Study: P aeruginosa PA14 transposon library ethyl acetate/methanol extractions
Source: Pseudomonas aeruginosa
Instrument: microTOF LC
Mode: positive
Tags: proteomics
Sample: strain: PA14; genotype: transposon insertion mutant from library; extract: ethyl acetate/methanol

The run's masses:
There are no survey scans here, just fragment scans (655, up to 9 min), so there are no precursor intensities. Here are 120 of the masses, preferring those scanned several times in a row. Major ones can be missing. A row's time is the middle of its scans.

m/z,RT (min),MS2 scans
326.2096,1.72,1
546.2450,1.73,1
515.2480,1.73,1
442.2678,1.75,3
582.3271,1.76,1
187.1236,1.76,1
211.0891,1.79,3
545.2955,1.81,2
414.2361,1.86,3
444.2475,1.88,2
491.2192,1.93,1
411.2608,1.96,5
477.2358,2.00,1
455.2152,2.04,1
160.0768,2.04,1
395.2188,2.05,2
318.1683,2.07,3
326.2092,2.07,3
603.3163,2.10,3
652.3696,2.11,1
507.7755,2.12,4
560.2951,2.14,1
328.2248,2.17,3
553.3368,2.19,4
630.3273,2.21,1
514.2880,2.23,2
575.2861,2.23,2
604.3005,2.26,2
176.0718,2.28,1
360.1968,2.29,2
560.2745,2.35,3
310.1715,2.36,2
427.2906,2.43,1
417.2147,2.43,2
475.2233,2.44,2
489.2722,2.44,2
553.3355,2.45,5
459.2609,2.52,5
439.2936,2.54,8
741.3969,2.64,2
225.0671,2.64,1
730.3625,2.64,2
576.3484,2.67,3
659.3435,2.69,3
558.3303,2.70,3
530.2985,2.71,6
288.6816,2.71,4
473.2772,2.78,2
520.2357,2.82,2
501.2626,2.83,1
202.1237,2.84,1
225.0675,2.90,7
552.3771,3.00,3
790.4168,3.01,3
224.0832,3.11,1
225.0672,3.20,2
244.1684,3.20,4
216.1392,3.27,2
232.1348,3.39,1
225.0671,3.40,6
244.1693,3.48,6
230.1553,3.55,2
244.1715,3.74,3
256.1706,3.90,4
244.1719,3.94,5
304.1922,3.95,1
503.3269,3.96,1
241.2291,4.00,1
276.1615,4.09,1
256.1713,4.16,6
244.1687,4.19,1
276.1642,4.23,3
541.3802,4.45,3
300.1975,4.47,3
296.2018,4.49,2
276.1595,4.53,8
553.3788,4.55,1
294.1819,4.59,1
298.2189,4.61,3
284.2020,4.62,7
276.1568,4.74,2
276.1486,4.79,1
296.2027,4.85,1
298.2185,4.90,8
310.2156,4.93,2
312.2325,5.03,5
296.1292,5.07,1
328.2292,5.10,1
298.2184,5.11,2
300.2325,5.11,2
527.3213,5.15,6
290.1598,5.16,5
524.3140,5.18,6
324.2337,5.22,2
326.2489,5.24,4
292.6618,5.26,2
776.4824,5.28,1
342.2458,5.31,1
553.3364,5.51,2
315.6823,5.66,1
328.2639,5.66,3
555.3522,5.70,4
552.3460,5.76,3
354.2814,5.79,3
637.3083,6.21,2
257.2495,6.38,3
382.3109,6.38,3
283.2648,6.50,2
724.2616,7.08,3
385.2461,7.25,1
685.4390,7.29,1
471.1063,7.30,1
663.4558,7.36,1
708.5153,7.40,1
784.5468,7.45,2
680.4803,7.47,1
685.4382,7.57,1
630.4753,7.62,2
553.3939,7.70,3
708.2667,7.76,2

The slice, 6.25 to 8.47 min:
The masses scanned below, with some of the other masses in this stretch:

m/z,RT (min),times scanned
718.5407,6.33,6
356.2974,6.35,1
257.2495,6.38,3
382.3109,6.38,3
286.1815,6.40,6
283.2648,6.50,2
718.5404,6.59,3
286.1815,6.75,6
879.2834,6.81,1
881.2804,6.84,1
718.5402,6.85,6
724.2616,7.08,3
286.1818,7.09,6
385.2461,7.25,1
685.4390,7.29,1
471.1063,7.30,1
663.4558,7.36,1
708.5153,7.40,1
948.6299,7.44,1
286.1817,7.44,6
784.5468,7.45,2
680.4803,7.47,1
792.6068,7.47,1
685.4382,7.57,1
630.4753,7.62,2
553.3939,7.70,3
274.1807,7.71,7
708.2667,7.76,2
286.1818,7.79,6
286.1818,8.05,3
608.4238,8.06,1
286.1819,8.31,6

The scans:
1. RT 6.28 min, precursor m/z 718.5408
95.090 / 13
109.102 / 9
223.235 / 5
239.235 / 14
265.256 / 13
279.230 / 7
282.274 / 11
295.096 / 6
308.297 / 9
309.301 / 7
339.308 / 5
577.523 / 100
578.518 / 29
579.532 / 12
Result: Ion C39H77NO8P+, likely [M+H]+ of C39H76NO8P; structure open. Likely class: Glycerophospholipids.
Annotated peaks:
- 578.518 = C36H68NO4+ (loss of C3H9O4P)
- 577.523 = C37H69O4+ (loss of C2H8NO4P)
- 339.308 = C25H39+
- 308.297 = C20H38NO+
- 279.230 = C18H31O2+
- 239.235 = C16H31O+
- 109.102 = C8H13+

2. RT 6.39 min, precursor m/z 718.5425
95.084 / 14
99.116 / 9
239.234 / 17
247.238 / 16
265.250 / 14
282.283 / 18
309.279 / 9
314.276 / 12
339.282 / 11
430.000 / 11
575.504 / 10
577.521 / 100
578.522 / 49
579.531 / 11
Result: Ion C39H77NO8P+, likely [M+H]+ of C39H76NO8P; structure open. Likely class: Glycerophospholipids.
Annotated peaks:
- 577.521 = C37H69O4+ (loss of C2H8NO4P)
- 575.504 = C37H67O4+
- 309.279 = C20H37O2+
- 265.250 = C18H33O+
- 239.234 = C16H31O+
- 99.116 = C7H15+
- 95.084 = C7H11+

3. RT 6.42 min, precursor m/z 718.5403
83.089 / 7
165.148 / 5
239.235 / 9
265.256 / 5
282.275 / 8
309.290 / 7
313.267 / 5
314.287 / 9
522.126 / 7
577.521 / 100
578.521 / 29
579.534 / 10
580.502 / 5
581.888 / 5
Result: The ion is C39H77NO8P+. Likely class: Glycerophospholipids.
Annotated peaks:
- 580.502 = C32H71NO5P+ (loss of C7H6O3)
- 579.534 = C37H71O4+ (loss of C2H6NO4P)
- 577.521 = C37H69O4+ (loss of C2H8NO4P)
- 314.287 = C22H36N+
- 239.235 = C16H31O+

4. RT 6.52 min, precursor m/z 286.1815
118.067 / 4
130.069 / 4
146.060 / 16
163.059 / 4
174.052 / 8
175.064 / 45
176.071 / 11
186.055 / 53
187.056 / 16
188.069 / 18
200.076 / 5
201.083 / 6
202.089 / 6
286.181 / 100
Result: Ion C18H24NO2+, likely [M+H]+ of C18H23NO2; structure open. Likely class: Quinolines and derivatives.
Annotated peaks:
- 286.181 = C18H24NO2+ precursor
- 188.069 = C11H10NO2+ (loss of C7H14)
- 186.055 = C11H8NO2+ (loss of C7H16)
- 176.071 = C10H10NO2+ (loss of C8H14)
- 146.060 = C9H8NO+ (loss of C9H16O)

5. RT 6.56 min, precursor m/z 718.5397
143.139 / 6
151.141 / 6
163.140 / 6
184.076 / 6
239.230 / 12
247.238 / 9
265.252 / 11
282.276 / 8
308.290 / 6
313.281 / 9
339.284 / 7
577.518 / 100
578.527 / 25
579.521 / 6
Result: The ion is C39H77NO8P+. Likely class: Glycerophospholipids.
Annotated peaks:
- 578.527 = C33H73NO4P+ (loss of C6H4O4)
- 577.518 = C37H69O4+ (loss of C2H8NO4P)
- 282.276 = C18H36NO+
- 265.252 = C18H33O+
- 184.076 = C12H10NO+

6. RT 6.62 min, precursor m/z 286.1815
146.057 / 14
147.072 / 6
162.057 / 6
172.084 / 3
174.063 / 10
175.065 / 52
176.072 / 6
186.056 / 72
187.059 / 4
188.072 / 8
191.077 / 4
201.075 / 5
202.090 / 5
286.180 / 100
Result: Ion C18H24NO2+, likely [M+H]+ of C18H23NO2; structure open. Likely class: Quinolines and derivatives.
Annotated peaks:
- 286.180 = C18H24NO2+ precursor
- 188.072 = C11H10NO2+ (loss of C7H14)
- 186.056 = C11H8NO2+ (loss of C7H16)
- 176.072 = C10H10NO2+ (loss of C8H14)

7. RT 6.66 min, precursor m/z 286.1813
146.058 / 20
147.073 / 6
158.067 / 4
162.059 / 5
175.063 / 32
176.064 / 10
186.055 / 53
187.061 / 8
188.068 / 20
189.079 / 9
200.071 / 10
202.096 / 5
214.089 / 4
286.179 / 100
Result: Ion C18H24NO2+, likely [M+H]+ of C18H23NO2; structure open. Likely class: Quinolines and derivatives.
Annotated peaks:
- 286.179 = C18H24NO2+ precursor
- 200.071 = C12H10NO2+ (loss of C6H14)
- 186.055 = C11H8NO2+ (loss of C7H16)
- 146.058 = C9H8NO+ (loss of C9H16O)

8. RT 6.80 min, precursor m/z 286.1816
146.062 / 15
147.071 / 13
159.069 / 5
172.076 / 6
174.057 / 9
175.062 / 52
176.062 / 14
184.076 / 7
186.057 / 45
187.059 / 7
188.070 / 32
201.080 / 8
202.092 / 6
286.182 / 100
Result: Ion C18H24NO2+, likely [M+H]+ of C18H23NO2; structure open.
Annotated peaks:
- 286.182 = C18H24NO2+ precursor
- 188.070 = C11H10NO2+ (loss of C7H14)
- 184.076 = C12H10NO+ (loss of C6H14O)
- 172.076 = C11H10NO+ (loss of C7H14O)
- 146.062 = C9H8NO+ (loss of C9H16O)

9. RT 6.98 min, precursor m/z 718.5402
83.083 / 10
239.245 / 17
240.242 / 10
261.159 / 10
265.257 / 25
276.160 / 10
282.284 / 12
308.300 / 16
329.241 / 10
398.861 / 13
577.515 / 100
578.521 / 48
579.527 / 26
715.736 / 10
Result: The ion is C39H77NO8P+. Likely class: Glycerophospholipids.
Annotated peaks:
- 577.515 = C37H69O4+ (loss of C2H8NO4P)
- 276.160 = C16H22NO3+
- 261.159 = C13H26O3P+

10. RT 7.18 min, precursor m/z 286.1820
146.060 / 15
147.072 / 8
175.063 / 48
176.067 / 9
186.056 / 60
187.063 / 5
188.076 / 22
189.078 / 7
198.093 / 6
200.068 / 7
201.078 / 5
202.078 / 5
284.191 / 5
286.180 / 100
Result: Ion C18H24NO2+, likely [M+H]+ of C18H23NO2; structure open.
Annotated peaks:
- 286.180 = C18H24NO2+ precursor
- 198.093 = C13H12NO+ (loss of C5H12O)
- 186.056 = C11H8NO2+ (loss of C7H16)
- 146.060 = C9H8NO+ (loss of C9H16O)

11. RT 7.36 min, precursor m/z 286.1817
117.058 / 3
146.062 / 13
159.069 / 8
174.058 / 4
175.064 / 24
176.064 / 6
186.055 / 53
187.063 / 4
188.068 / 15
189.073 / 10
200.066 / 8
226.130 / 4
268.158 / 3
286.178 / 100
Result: Ion C18H24NO2+, likely [M+H]+ of C18H23NO2; structure open. Likely class: Quinolines and derivatives.
Annotated peaks:
- 286.178 = C18H24NO2+ precursor
- 186.055 = C11H8NO2+ (loss of C7H16)

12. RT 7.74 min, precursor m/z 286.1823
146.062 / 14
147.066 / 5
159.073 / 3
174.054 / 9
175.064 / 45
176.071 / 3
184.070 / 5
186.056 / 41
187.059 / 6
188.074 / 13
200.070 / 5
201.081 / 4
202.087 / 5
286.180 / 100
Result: Ion C18H24NO2+, likely [M+H]+ of C18H23NO2; structure open. Likely class: Quinolines and derivatives.
Annotated peaks:
- 286.180 = C18H24NO2+ precursor
- 202.087 = C12H12NO2+ (loss of C6H12)
- 200.070 = C12H10NO2+ (loss of C6H14)
- 186.056 = C11H8NO2+ (loss of C7H16)
- 176.071 = C10H10NO2+ (loss of C8H14)
- 174.054 = C10H8NO2+ (loss of C8H16)
- 146.062 = C9H8NO+ (loss of C9H16O)

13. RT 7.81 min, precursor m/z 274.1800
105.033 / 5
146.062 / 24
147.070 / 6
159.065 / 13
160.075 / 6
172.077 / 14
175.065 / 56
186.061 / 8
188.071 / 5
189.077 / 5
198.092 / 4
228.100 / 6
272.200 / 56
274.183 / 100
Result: Ion C17H24NO2+, likely [M+H]+ of C17H23NO2; structure open. Likely class: Quinolines and derivatives.
Annotated peaks:
- 274.183 = C17H24NO2+ precursor
- 188.071 = C11H10NO2+ (loss of C6H14)
- 172.077 = C11H10NO+ (loss of C6H14O)
- 160.075 = C10H10NO+ (loss of C7H14O)
- 146.062 = C9H8NO+ (loss of C8H16O)
- 105.033 = C7H5O+ (loss of C10H19NO)
Possible structures for C17H23NO2 [M+H]+ (probability):
- 1-hydroxy-2-octylquinolin-4-one, CCCCCCCCc1cc(=O)c2ccccc2n1O: 10%
- 2-heptyl-1-methoxy-4(1H)-quinolinone, CCCCCCCc1cc(=O)c2ccccc2n1OC: 7%
- 4-hydroxy-3-octyl-1H-quinolin-2-one, CCCCCCCCc1c(O)c2ccccc2[nH]c1=O: 3%
- 3-hydroxy-2-octyl-1H-quinolin-4-one, CCCCCCCCc1nc2ccccc2c(O)c1O (in silico): 3%
- CCCCCCCc1[nH]c2ccccc2c(=O)c1OC (in silico): 3%
- something else: 74%

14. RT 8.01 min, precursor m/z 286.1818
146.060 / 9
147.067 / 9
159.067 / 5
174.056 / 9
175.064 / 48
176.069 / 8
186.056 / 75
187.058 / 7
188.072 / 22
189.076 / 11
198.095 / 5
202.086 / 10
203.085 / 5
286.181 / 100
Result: Ion C18H24NO2+, likely [M+H]+ of C18H23NO2; structure open. Likely class: Quinolines and derivatives.
Annotated peaks:
- 202.086 = C12H12NO2+ (loss of C6H12)
- 188.072 = C11H10NO2+ (loss of C7H14)
- 186.056 = C11H8NO2+ (loss of C7H16)
- 174.056 = C10H8NO2+ (loss of C8H16)
- 146.060 = C9H8NO+ (loss of C9H16O)

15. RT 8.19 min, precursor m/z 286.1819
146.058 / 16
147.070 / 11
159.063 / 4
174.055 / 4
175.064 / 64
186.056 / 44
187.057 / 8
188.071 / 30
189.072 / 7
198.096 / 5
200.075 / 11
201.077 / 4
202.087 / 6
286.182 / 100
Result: Ion C18H24NO2+, likely [M+H]+ of C18H23NO2; structure open.
Annotated peaks:
- 286.182 = C18H24NO2+ precursor
- 202.087 = C12H12NO2+ (loss of C6H12)
- 188.071 = C11H10NO2+ (loss of C7H14)
- 186.056 = C11H8NO2+ (loss of C7H16)
- 174.055 = C10H8NO2+ (loss of C8H16)
- 146.058 = C9H8NO+ (loss of C9H16O)

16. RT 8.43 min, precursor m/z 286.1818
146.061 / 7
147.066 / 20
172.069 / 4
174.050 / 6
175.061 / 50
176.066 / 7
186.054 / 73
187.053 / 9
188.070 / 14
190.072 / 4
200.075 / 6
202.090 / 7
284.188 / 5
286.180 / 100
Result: Ion C18H24NO2+, likely [M+H]+ of C18H23NO2; structure open. Likely class: Quinolines and derivatives.
Annotated peaks:
- 286.180 = C18H24NO2+ precursor
- 188.070 = C11H10NO2+ (loss of C7H14)
- 186.054 = C11H8NO2+ (loss of C7H16)
- 146.061 = C9H8NO+ (loss of C9H16O)

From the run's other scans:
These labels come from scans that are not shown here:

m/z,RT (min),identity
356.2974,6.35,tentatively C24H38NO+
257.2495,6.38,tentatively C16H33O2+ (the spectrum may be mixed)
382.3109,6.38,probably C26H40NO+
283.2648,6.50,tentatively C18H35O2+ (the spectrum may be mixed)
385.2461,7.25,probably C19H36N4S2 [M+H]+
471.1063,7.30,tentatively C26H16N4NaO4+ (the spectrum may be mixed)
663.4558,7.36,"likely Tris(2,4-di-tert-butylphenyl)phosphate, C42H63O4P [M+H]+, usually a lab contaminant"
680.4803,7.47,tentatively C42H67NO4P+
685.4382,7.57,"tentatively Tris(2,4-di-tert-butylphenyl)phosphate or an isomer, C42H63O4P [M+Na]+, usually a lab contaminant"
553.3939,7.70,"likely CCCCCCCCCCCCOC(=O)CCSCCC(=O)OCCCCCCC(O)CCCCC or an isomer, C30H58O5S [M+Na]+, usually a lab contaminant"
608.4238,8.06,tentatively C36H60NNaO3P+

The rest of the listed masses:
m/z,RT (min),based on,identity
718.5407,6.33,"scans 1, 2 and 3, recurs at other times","probably C39H76NO8P [M+H]+ (perhaps background, or a peak's tail)"
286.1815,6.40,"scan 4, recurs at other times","probably C18H23NO2 [M+H]+ (perhaps background, or a peak's tail)"
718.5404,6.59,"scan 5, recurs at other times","C39H77NO8P+ (perhaps background, or a peak's tail)"
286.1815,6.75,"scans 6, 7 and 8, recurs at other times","probably C18H23NO2 [M+H]+ (perhaps background, or a peak's tail)"
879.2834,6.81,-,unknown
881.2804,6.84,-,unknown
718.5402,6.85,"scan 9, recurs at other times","C39H77NO8P+ (perhaps background, or a peak's tail)"
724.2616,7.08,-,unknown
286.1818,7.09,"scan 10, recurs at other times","probably C18H23NO2 [M+H]+ (perhaps background, or a peak's tail)"
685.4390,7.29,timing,"probably [M+Na]+ of the molecule that gives 663.4558 (likely Tris(2,4-di-tert-butylphenyl)phosphate), usually a lab contaminant"
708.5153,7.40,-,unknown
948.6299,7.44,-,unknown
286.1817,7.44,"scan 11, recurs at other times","probably C18H23NO2 [M+H]+ (perhaps background, or a peak's tail)"
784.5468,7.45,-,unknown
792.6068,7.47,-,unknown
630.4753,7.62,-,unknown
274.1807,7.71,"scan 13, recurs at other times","probably C17H23NO2 [M+H]+ (perhaps background, or a peak's tail)"
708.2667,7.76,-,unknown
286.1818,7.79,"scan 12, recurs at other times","probably C18H23NO2 [M+H]+ (perhaps background, or a peak's tail)"
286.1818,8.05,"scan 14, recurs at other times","probably C18H23NO2 [M+H]+ (perhaps background, or a peak's tail)"
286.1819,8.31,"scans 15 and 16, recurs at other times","probably C18H23NO2 [M+H]+ (perhaps background, or a peak's tail)"

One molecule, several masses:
- At 7.36 min, 2 masses probably come from one molecule, likely Tris(2,4-di-tert-butylphenyl)phosphate (C42H63O4P), usually a lab contaminant: 663.4558 [M+H]+ and 685.4390 [M+Na]+.